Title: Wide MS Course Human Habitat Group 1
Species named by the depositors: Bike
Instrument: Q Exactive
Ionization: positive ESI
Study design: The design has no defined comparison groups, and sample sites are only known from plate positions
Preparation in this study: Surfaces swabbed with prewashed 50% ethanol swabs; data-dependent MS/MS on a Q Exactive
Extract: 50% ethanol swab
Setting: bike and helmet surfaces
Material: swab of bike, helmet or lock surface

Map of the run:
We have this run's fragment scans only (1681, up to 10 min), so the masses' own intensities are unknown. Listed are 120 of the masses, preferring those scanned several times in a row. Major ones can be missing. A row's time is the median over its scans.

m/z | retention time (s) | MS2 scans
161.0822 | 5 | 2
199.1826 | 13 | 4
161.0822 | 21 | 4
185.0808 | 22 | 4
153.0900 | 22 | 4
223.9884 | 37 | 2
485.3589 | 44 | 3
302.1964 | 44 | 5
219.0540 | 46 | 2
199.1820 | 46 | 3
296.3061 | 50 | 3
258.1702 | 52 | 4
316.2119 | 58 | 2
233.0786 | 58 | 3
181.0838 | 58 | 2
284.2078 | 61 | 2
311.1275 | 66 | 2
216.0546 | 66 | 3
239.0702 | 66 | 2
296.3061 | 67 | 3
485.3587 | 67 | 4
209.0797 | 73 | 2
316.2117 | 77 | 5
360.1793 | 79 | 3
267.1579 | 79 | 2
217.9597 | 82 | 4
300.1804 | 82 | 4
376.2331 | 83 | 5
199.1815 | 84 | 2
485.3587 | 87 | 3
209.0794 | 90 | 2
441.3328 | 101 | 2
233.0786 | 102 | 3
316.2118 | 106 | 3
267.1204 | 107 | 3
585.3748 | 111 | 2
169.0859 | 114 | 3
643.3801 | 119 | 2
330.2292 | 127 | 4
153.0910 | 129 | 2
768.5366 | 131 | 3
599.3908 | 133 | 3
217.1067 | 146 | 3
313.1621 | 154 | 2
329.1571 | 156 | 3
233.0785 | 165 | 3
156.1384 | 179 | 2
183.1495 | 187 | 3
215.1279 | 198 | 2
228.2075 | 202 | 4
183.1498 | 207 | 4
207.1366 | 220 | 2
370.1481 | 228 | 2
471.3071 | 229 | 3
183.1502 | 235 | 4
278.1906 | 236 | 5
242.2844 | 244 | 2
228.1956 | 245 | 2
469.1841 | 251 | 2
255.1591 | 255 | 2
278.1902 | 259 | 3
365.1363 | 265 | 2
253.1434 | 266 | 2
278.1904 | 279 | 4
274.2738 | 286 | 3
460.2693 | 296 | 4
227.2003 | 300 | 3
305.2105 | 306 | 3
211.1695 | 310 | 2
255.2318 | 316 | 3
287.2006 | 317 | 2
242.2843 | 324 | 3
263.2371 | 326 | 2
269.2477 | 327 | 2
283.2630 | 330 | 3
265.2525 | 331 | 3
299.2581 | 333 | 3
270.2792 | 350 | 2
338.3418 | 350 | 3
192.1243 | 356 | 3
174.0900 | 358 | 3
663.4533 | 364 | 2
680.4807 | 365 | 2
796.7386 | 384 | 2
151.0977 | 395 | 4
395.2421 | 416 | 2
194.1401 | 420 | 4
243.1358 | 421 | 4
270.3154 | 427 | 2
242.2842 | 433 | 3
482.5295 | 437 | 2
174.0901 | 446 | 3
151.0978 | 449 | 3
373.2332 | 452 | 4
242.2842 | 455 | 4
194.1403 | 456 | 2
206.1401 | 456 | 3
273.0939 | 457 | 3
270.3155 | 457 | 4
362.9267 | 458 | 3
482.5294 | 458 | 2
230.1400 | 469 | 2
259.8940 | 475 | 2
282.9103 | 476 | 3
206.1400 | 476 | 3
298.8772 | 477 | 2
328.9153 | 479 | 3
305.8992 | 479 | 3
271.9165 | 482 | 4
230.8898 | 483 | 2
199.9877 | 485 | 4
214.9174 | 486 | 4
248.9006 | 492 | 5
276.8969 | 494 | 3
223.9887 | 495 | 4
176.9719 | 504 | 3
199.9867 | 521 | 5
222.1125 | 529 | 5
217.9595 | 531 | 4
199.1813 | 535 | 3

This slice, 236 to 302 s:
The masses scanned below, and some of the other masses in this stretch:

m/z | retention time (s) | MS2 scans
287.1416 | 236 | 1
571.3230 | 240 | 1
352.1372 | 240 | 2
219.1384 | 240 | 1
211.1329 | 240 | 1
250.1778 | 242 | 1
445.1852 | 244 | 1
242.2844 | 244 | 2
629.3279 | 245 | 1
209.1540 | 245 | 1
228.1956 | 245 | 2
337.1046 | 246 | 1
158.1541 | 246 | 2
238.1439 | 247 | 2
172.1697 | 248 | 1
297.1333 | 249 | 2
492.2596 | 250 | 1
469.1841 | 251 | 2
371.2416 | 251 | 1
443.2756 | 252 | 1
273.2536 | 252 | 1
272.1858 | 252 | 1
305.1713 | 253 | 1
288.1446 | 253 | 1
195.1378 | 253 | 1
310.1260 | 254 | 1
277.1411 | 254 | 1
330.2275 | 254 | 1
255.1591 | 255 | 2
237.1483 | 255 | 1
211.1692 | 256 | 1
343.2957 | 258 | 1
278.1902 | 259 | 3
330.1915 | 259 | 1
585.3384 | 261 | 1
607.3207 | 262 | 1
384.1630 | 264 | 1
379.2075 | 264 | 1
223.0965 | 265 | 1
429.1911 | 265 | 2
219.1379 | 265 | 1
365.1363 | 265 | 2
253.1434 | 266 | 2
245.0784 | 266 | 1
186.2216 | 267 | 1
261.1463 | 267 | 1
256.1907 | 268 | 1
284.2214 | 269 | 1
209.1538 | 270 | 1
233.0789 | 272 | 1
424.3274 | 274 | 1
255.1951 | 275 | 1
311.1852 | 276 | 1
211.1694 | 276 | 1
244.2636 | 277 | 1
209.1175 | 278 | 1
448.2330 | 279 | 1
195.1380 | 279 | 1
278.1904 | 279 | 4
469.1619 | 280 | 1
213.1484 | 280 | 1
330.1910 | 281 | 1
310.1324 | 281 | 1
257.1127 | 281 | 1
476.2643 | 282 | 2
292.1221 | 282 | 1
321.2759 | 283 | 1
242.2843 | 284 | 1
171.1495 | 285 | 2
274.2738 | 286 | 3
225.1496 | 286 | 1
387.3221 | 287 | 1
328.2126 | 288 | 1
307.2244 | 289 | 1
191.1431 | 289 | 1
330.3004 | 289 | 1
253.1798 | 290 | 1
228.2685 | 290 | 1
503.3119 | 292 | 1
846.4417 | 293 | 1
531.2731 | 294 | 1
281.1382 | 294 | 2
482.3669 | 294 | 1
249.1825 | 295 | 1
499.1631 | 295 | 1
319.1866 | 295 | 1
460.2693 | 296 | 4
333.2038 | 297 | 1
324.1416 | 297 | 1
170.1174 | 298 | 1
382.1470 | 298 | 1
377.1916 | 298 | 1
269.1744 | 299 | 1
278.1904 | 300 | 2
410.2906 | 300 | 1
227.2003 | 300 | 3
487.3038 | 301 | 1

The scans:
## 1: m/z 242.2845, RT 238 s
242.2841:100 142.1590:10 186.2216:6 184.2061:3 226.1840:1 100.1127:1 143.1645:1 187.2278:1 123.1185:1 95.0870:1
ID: C16H36N, seen as [M]+; assigned to Tetrabutylammonium, CCCC[N+](CCCC)(CCCC)CCCC. (p = 0.96). Likely class: Organonitrogen compounds.
Peaks:
m/z 100.1127 C6H14N+
m/z 142.1590 C9H20N+
m/z 184.2061 C12H26N+
m/z 186.2216 C12H28N+
m/z 242.2841 C16H36N+ (precursor)
Ranked candidates for C16H36N [M]+:
Tetrabutylammonium, CCCC[N+](CCCC)(CCCC)CCCC 0.96
none of these 0.04

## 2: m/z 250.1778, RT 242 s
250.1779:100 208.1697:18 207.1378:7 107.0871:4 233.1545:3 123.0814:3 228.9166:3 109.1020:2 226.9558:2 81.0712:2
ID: Ion formula C13H25NNaO2+; adduct and structure open. This ion alone may not settle the call.

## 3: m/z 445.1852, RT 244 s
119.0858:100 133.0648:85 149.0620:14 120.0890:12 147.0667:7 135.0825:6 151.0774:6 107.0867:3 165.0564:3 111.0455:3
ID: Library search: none. Formula: undetermined. Low-mass fragments fit 147.0667 C7H7N4+, 119.0858 C9H11+.

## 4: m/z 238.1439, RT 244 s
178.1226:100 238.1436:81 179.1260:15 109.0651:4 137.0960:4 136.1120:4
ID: Likely formula C13H19NO3 ([M+H]+, ion C13H20NO3+). (p = 0.77).
Peaks:
m/z 178.1226 C11H16NO+
m/z 238.1436 C13H20NO3+ (precursor)

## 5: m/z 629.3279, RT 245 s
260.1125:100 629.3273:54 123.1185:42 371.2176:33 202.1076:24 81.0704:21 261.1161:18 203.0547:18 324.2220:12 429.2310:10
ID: Ion formula probably C30H49N2O12+.

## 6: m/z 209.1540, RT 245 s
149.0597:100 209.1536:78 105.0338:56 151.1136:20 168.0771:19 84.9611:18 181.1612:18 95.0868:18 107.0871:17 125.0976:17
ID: Ion formula probably C13H21O2+. Some main peaks are unassigned, so the spectrum may be mixed.

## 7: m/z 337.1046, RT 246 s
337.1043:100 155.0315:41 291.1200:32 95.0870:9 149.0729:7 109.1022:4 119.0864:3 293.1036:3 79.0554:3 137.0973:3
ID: Ion formula C18H18NaO5+; adduct and structure open. This ion alone may not settle the call.

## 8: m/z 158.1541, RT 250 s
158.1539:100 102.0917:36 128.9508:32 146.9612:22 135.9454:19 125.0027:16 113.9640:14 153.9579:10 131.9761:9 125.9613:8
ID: Ion formula probably C9H20NO+.

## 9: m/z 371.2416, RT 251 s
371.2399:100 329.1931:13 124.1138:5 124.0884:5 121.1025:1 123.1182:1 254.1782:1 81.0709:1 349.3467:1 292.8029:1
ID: Likely formula C18H36O6 ([M+Na]+, ion C18H36NaO6+). A better scan would help confirm this. (p = 0.83).
Peaks:
m/z 81.0709 C6H9+
m/z 121.1025 C9H13+
m/z 123.1182 C9H15+
m/z 329.1931 C15H30NaO6+
m/z 371.2399 C18H36NaO6+ (precursor)

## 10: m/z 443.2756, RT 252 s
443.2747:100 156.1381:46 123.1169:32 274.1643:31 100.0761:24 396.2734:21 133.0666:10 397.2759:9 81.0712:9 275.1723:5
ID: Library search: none. Formula: undetermined. Low-mass fragments fit 123.1169 C9H15+, 100.0761 C5H10NO+.

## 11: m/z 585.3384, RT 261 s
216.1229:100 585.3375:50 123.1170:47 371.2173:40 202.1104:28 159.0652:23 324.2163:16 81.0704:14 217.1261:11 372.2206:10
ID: Ion formula probably C29H49N2O10+. (p = 0.58).
Peaks:
m/z 81.0704 C6H9+
m/z 123.1170 C9H15+
m/z 159.0652 C7H11O4+
m/z 202.1104 C12H14N2O+•
m/z 216.1229 C10H18NO4+
m/z 371.2173 C18H31N2O6+
m/z 585.3375 C29H49N2O10+ (precursor)

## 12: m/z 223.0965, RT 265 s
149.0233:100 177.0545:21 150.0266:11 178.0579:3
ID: C12H14O4, seen as [M+H]+; assigned to Diethyl phthalate, CCOC(=O)c1ccccc1C(=O)OCC. (p = 0.92). Likely class: Benzene and substituted derivatives.
Peaks:
m/z 149.0233 C8H5O3+
m/z 177.0545 C10H9O3+
Ranked candidates for C12H14O4 [M+H]+:
Diethyl phthalate, CCOC(=O)c1ccccc1C(=O)OCC 0.92
none of these 0.08

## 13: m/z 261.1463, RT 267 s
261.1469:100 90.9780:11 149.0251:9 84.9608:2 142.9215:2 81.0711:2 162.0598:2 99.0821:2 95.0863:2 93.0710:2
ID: Ion formula probably C14H22NaO3+. This ion alone may not settle the call.

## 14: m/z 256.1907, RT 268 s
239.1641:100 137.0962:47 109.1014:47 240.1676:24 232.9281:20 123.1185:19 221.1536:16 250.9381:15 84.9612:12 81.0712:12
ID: Ion formula C14H26NO3+; adduct and structure open. This ion alone may not settle the call. (p = 0.94).
Peaks:
m/z 109.1014 C8H13+
m/z 137.0962 C9H13O+
m/z 221.1536 C14H21O2+
m/z 239.1641 C14H23O3+

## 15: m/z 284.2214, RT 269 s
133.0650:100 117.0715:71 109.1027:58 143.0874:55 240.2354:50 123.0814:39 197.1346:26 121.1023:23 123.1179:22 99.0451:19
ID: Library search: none. Formula: undetermined. Low-mass fragments fit 123.0814 C8H11O+.

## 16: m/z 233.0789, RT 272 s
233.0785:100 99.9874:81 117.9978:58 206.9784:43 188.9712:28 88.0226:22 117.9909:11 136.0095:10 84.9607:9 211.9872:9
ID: Ion formula probably C11H14NaO4+. The call may need more than this one scan. Some main peaks are unassigned, so the spectrum may be mixed.

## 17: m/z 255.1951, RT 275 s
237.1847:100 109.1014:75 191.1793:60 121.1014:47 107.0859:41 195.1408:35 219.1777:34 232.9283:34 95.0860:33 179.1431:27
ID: Likely formula C15H26O3 ([M+H]+, ion C15H27O3+). (p = 0.85).
Peaks:
m/z 95.0860 C7H11+
m/z 107.0859 C8H11+
m/z 109.1014 C8H13+
m/z 121.1014 C9H13+
m/z 179.1431 C12H19O+
m/z 191.1793 C14H23+
m/z 237.1847 C15H25O2+

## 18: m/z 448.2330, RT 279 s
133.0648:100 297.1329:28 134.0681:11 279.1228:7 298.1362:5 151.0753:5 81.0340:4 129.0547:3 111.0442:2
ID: Likely formula C24H30O7 ([M+NH4]+, ion C24H34NO7+). (p = 0.91). Likely class: Benzene and substituted derivatives.
Peaks:
m/z 81.0340 C5H5O+
m/z 133.0648 C9H9O+
m/z 151.0753 C9H11O2+
m/z 279.1228 C15H19O5+
m/z 297.1329 C15H21O6+

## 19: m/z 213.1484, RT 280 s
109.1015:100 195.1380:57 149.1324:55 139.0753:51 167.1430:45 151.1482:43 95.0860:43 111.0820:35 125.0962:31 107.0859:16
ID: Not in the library, but it fragments like gamma-Undecalactone (CCCCCCCC1CCC(=O)O1) offset by +27.9949 = +CO. Ion C12H21O3+, neutral C12H20O3. The formula is firmer than the structure.
Peaks:
m/z 95.0860 C7H11+
m/z 107.0859 C8H11+
m/z 109.1015 C8H13+
m/z 125.0962 C8H13O+
m/z 139.0753 C8H11O2+
m/z 149.1324 C11H17+
m/z 167.1430 C11H19O+
m/z 195.1380 C12H19O2+

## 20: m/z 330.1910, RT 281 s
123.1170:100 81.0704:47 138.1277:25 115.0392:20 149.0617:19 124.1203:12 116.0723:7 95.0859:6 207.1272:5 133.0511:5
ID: Ion formula probably C16H28NO6+. This ion alone may not settle the call. (p = 0.81).
Peaks:
m/z 81.0704 C6H9+
m/z 95.0859 C7H11+
m/z 115.0392 C5H7O3+
m/z 123.1170 C9H15+
m/z 138.1277 C9H16N+

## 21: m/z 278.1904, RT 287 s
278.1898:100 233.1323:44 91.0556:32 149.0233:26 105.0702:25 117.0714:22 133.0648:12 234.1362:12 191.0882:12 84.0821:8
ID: Ion formula C20H24N+; adduct and structure open. A better scan would help confirm this.

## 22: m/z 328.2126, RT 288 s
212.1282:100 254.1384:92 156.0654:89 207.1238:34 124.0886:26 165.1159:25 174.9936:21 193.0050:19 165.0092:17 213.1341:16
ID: Ion formula probably C17H30NO5+. A better scan would help confirm this. (p = 0.60).
Peaks:
m/z 156.0654 C7H10NO3+
m/z 165.1159 C10H15NO+•
m/z 207.1238 C9H19O5+
m/z 212.1282 C11H18NO3+
m/z 254.1384 C13H20NO4+

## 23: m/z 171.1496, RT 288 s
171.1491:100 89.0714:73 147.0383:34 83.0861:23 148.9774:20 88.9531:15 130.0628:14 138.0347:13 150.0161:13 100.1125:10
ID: Likely formula C9H18N2O ([M+H]+, ion C9H19N2O+).

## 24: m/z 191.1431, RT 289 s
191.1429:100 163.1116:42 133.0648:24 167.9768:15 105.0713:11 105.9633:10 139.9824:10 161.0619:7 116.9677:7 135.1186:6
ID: Ion formula probably C13H19O+.

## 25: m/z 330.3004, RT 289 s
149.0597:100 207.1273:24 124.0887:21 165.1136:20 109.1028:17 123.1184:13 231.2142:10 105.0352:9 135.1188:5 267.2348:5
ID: Ion formula probably C19H40NO3+.

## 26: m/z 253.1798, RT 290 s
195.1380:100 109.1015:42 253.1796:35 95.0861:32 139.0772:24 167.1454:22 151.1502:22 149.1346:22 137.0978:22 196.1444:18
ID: Ion formula C15H25O3+; adduct and structure open. A better scan would help confirm this.

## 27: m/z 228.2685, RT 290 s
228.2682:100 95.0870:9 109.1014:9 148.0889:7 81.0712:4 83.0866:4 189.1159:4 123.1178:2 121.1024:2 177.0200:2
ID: Ion formula probably C15H34N+. A better scan would help confirm this.

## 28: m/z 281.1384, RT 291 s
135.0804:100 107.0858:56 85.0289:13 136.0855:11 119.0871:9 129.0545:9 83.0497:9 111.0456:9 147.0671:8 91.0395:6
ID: Ion formula C15H21O5+; adduct and structure open. (p = 0.99).
Peaks:
m/z 83.0497 C5H7O+
m/z 85.0289 C4H5O2+
m/z 91.0395 C3H7O3+
m/z 107.0858 C8H11+
m/z 129.0545 C6H9O3+
m/z 135.0804 C9H11O+
Ranked candidates for C15H22O6 [M+H-H2O]+:
Cc1ccc(C2OC(CO)C(O)C(C(O)CO)O2)cc1C 0.09
Cc1ccc(C2OCC(O)C(C(O)C(O)CO)O2)c(C)c1 0.05
none of these 0.86

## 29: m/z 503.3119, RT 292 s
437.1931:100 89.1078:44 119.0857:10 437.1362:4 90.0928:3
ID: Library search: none. Formula: undetermined. Low-mass fragments fit 119.0857 C9H11+, 89.1078 C4H13N2+.

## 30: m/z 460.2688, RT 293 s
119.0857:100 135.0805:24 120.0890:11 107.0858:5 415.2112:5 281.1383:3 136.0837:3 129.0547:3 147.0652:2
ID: Likely formula C26H34O6 ([M+NH4]+, ion C26H38NO6+). A better scan would help confirm this. (p = 0.74).
Peaks:
m/z 107.0858 C8H11+
m/z 119.0857 C9H11+
m/z 135.0805 C9H11O+
m/z 415.2112 C24H31O6+

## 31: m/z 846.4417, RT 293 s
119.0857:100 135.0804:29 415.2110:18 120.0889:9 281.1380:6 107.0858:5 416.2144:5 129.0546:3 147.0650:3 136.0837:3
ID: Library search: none. Formula: undetermined. Low-mass fragments fit 119.0857 C9H11+, 107.0858 C8H11+.

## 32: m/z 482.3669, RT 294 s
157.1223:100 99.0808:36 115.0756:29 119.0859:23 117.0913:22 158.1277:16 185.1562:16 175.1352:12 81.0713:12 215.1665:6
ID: Likely formula C24H48O8 ([M+NH4]+, ion C24H52NO8+). (p = 0.85). Likely class: Organooxygen compounds.
Peaks:
m/z 99.0808 C6H11O+
m/z 115.0756 C6H11O2+
m/z 117.0913 C6H13O2+
m/z 119.0859 C9H11+
m/z 157.1223 C9H17O2+
m/z 175.1352 C12H17N+•
Ranked candidates for C24H48O8 [M+NH4]+:
C=CCOCC(C)OCC(C)OCC(C)OCC(C)OCC(C)OCC(C)OCC(C)O (in silico) 0.18
C=CCOC(C)COC(C)COC(C)COC(C)COC(C)COC(C)COC(C)CO (in silico) 0.03
none of these 0.79

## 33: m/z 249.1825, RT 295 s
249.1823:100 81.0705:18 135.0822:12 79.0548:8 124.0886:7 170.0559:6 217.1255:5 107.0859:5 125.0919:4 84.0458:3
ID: Likely formula C14H26O2 ([M+Na]+, ion C14H26NaO2+). This ion alone may not settle the call. (p = 0.89).
Peaks:
m/z 79.0548 C6H7+
m/z 81.0705 C6H9+
m/z 107.0859 C8H11+
m/z 249.1823 C14H26NaO2+ (precursor)

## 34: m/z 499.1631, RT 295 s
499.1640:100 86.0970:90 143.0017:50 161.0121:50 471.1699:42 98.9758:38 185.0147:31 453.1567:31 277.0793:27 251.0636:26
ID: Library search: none. Formula: undetermined. Neutral losses: CO to 471.1699. Low-mass fragments fit 86.0970 C5H12N+. Possible markers: 86.0970 (leucine or isoleucine immonium).

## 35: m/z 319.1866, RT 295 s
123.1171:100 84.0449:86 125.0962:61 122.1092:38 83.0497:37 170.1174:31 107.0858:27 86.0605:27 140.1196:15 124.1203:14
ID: Likely formula C14H23NO6 ([M+NH4]+, ion C14H27N2O6+). (p = 0.89). Likely class: Fatty Acyls. This ion alone may not settle the call.
Peaks:
m/z 83.0497 C5H7O+
m/z 84.0449 C4H6NO+
m/z 86.0605 C4H8NO+
m/z 107.0858 C8H11+
m/z 123.1171 C9H15+
m/z 125.0962 C8H13O+
m/z 170.1174 C9H16NO2+

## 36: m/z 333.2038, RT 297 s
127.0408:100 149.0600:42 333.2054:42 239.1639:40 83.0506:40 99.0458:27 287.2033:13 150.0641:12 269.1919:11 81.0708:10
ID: Ion formula C18H30NaO4+; adduct and structure open. This ion alone may not settle the call.

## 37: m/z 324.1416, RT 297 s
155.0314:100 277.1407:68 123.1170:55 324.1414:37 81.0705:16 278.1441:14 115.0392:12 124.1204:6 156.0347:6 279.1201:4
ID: Appears at about the same time as scan 35, and together they fit one molecule, C14H23NO6, as [M+NH4]+ there and [M+Na]+ here. So this ion is probably C14H23NNaO6+.
Peaks:
m/z 81.0705 C6H9+
m/z 115.0392 C5H7O3+
m/z 123.1170 C9H15+
m/z 155.0314 C5H8NaO4+
m/z 279.1201 C13H20NaO5+
m/z 324.1414 C14H23NNaO6+ (precursor)

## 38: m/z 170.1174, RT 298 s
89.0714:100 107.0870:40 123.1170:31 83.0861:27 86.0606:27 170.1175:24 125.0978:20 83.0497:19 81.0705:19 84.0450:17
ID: Ion formula probably C9H16NO2+. The call may need more than this one scan. Some main peaks are unassigned, so the spectrum may be mixed.

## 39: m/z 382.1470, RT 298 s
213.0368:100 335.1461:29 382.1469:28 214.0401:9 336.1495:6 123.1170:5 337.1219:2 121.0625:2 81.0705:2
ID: Ion formula probably C16H25NNaO8+. (p = 0.64).
Peaks:
m/z 123.1170 C9H15+
m/z 213.0368 C7H10NaO6+
m/z 382.1469 C16H25NNaO8+ (precursor)

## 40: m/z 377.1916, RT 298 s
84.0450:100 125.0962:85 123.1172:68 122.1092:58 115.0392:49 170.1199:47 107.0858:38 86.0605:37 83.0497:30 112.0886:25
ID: Ion formula probably C16H29N2O8+. The call may need more than this one scan. (p = 0.57).
Peaks:
m/z 83.0497 C5H7O+
m/z 84.0450 C4H6NO+
m/z 86.0605 C4H8NO+
m/z 107.0858 C8H11+
m/z 115.0392 C5H7O3+
m/z 123.1172 C9H15+
m/z 125.0962 C8H13O+

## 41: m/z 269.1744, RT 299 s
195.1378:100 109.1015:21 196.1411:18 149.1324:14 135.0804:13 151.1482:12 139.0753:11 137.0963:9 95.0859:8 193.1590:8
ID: Likely formula C15H24O4 ([M+H]+, ion C15H25O4+). (p = 0.91).
Peaks:
m/z 95.0859 C7H11+
m/z 109.1015 C8H13+
m/z 135.0804 C9H11O+
m/z 137.0963 C9H13O+
m/z 139.0753 C8H11O2+
m/z 149.1324 C11H17+
m/z 151.1482 C11H19+
m/z 193.1590 C13H21O+
m/z 195.1378 C12H19O2+

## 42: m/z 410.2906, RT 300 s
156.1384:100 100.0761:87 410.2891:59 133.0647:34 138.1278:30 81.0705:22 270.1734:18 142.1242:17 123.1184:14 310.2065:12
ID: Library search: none. Tentative formulas, best first: C23H40NO5+, score 0.75. Assuming C23H40NO5+: assigned product ions: 156.1384 C9H18NO+, 138.1278 C9H16N+, 133.0647 C9H9O+, 100.0761 C5H10NO+, 81.0705 C6H9+.

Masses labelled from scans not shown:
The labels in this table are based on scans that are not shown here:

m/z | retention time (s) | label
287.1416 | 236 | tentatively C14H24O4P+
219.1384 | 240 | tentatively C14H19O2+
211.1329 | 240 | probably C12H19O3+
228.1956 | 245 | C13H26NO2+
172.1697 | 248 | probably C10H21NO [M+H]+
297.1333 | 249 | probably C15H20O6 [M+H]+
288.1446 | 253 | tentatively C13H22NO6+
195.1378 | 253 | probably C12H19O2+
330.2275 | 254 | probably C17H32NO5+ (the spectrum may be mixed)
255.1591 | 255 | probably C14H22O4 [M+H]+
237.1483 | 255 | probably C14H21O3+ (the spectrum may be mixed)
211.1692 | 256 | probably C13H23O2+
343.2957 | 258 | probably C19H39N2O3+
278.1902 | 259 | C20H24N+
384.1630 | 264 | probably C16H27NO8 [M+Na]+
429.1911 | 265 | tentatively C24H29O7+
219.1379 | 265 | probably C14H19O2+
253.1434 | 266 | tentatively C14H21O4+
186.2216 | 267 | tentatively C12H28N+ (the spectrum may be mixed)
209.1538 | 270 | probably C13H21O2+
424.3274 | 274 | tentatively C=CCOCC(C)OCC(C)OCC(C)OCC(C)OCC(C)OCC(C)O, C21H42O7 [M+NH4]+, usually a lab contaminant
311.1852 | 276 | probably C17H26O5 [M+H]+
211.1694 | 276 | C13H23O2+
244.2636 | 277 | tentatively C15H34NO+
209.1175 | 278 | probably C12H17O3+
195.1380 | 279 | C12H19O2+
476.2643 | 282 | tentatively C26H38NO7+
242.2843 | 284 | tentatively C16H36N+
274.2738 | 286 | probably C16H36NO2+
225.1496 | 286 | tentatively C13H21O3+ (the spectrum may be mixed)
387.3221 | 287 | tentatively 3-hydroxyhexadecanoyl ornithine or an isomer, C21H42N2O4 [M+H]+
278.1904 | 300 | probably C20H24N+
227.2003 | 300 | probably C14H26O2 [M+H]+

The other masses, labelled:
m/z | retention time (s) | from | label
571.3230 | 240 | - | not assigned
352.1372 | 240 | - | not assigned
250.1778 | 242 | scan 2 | probably C13H25NNaO2+
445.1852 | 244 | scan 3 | not assigned
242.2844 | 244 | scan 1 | Tetrabutylammonium, C16H36N [M]+, usually a lab contaminant
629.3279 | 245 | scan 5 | tentatively C30H49N2O12+
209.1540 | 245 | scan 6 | tentatively C13H21O2+ (the spectrum may be mixed)
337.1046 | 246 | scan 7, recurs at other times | probably C18H18NaO5+ (perhaps background, or a peak's tail)
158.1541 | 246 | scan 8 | tentatively C9H20NO+
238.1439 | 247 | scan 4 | probably C13H19NO3 [M+H]+
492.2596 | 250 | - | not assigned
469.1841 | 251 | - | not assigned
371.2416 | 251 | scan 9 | probably C18H36O6 [M+Na]+
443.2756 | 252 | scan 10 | not assigned
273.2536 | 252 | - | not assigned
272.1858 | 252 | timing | probably [M+NH4]+ of the molecule that gives 255.1591 (C14H22O4)
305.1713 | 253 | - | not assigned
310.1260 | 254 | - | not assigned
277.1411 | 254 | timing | probably [M+Na]+ of the molecule that gives 255.1591 (C14H22O4)
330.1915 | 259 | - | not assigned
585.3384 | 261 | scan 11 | tentatively C29H49N2O10+
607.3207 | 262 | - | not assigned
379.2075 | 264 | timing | probably [M+NH4]+ of the molecule that gives 384.1630 (C16H27NO8)
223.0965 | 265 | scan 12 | Diethyl phthalate, C12H14O4 [M+H]+, usually a lab contaminant
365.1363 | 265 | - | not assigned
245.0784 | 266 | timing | probably [M+Na]+ of the molecule that gives 223.0965 (Diethyl phthalate), usually a lab contaminant
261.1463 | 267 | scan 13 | tentatively C14H22NaO3+
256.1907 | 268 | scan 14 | probably C14H26NO3+
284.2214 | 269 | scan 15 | not assigned
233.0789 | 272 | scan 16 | tentatively C11H14NaO4+ (the spectrum may be mixed)
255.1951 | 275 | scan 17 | probably C15H26O3 [M+H]+
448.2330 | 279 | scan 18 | probably C24H30O7 [M+NH4]+
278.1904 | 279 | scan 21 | probably C20H24N+
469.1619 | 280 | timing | probably [M+K]+ of the molecule that gives 448.2330 (C24H30O7)
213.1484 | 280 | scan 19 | C12H21O3+
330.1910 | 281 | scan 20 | tentatively C16H28NO6+
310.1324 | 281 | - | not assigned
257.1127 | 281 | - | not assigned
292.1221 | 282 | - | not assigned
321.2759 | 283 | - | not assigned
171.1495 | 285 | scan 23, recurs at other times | probably C9H18N2O [M+H]+ (perhaps background, or a peak's tail)
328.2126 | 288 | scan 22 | tentatively C17H30NO5+
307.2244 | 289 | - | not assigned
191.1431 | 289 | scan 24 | tentatively C13H19O+
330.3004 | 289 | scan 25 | tentatively C19H40NO3+
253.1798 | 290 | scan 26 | probably C15H25O3+
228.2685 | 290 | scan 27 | tentatively C15H34N+
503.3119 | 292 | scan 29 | not assigned
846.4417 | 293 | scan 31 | not assigned
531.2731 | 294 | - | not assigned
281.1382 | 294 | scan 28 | C15H21O5+
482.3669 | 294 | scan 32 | probably C24H48O8 [M+NH4]+
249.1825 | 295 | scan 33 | probably C14H26O2 [M+Na]+
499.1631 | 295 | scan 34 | not assigned
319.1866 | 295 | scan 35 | probably C14H23NO6 [M+NH4]+
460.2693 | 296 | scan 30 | probably C26H34O6 [M+NH4]+
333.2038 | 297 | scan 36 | probably C18H30NaO4+
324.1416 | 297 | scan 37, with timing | probably [M+Na]+ of the molecule that gives 319.1866 (C14H23NO6)
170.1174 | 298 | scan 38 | tentatively C9H16NO2+ (the spectrum may be mixed)
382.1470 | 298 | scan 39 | tentatively C16H25NNaO8+
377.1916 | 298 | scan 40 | tentatively C16H29N2O8+
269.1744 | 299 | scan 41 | probably C15H24O4 [M+H]+
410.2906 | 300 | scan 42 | not assigned
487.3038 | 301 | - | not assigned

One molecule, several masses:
- At 255 s, 3 masses probably come from one molecule, C14H22O4: 255.1591 [M+H]+, 277.1411 [M+Na]+ and 272.1858 [M+NH4]+.
- At 264 s, 2 masses probably come from one molecule, C16H27NO8: 384.1630 [M+Na]+ and 379.2075 [M+NH4]+.
- At 265 s, 2 masses probably come from one molecule, Diethyl phthalate (C12H14O4), usually a lab contaminant: 223.0965 [M+H]+ and 245.0784 [M+Na]+.
- At 279 s, 2 masses probably come from one molecule, C24H30O7: 448.2330 [M+NH4]+ and 469.1619 [M+K]+.
- At 295 s, 2 masses probably come from one molecule, C14H23NO6: 319.1866 [M+NH4]+ and 324.1416 [M+Na]+.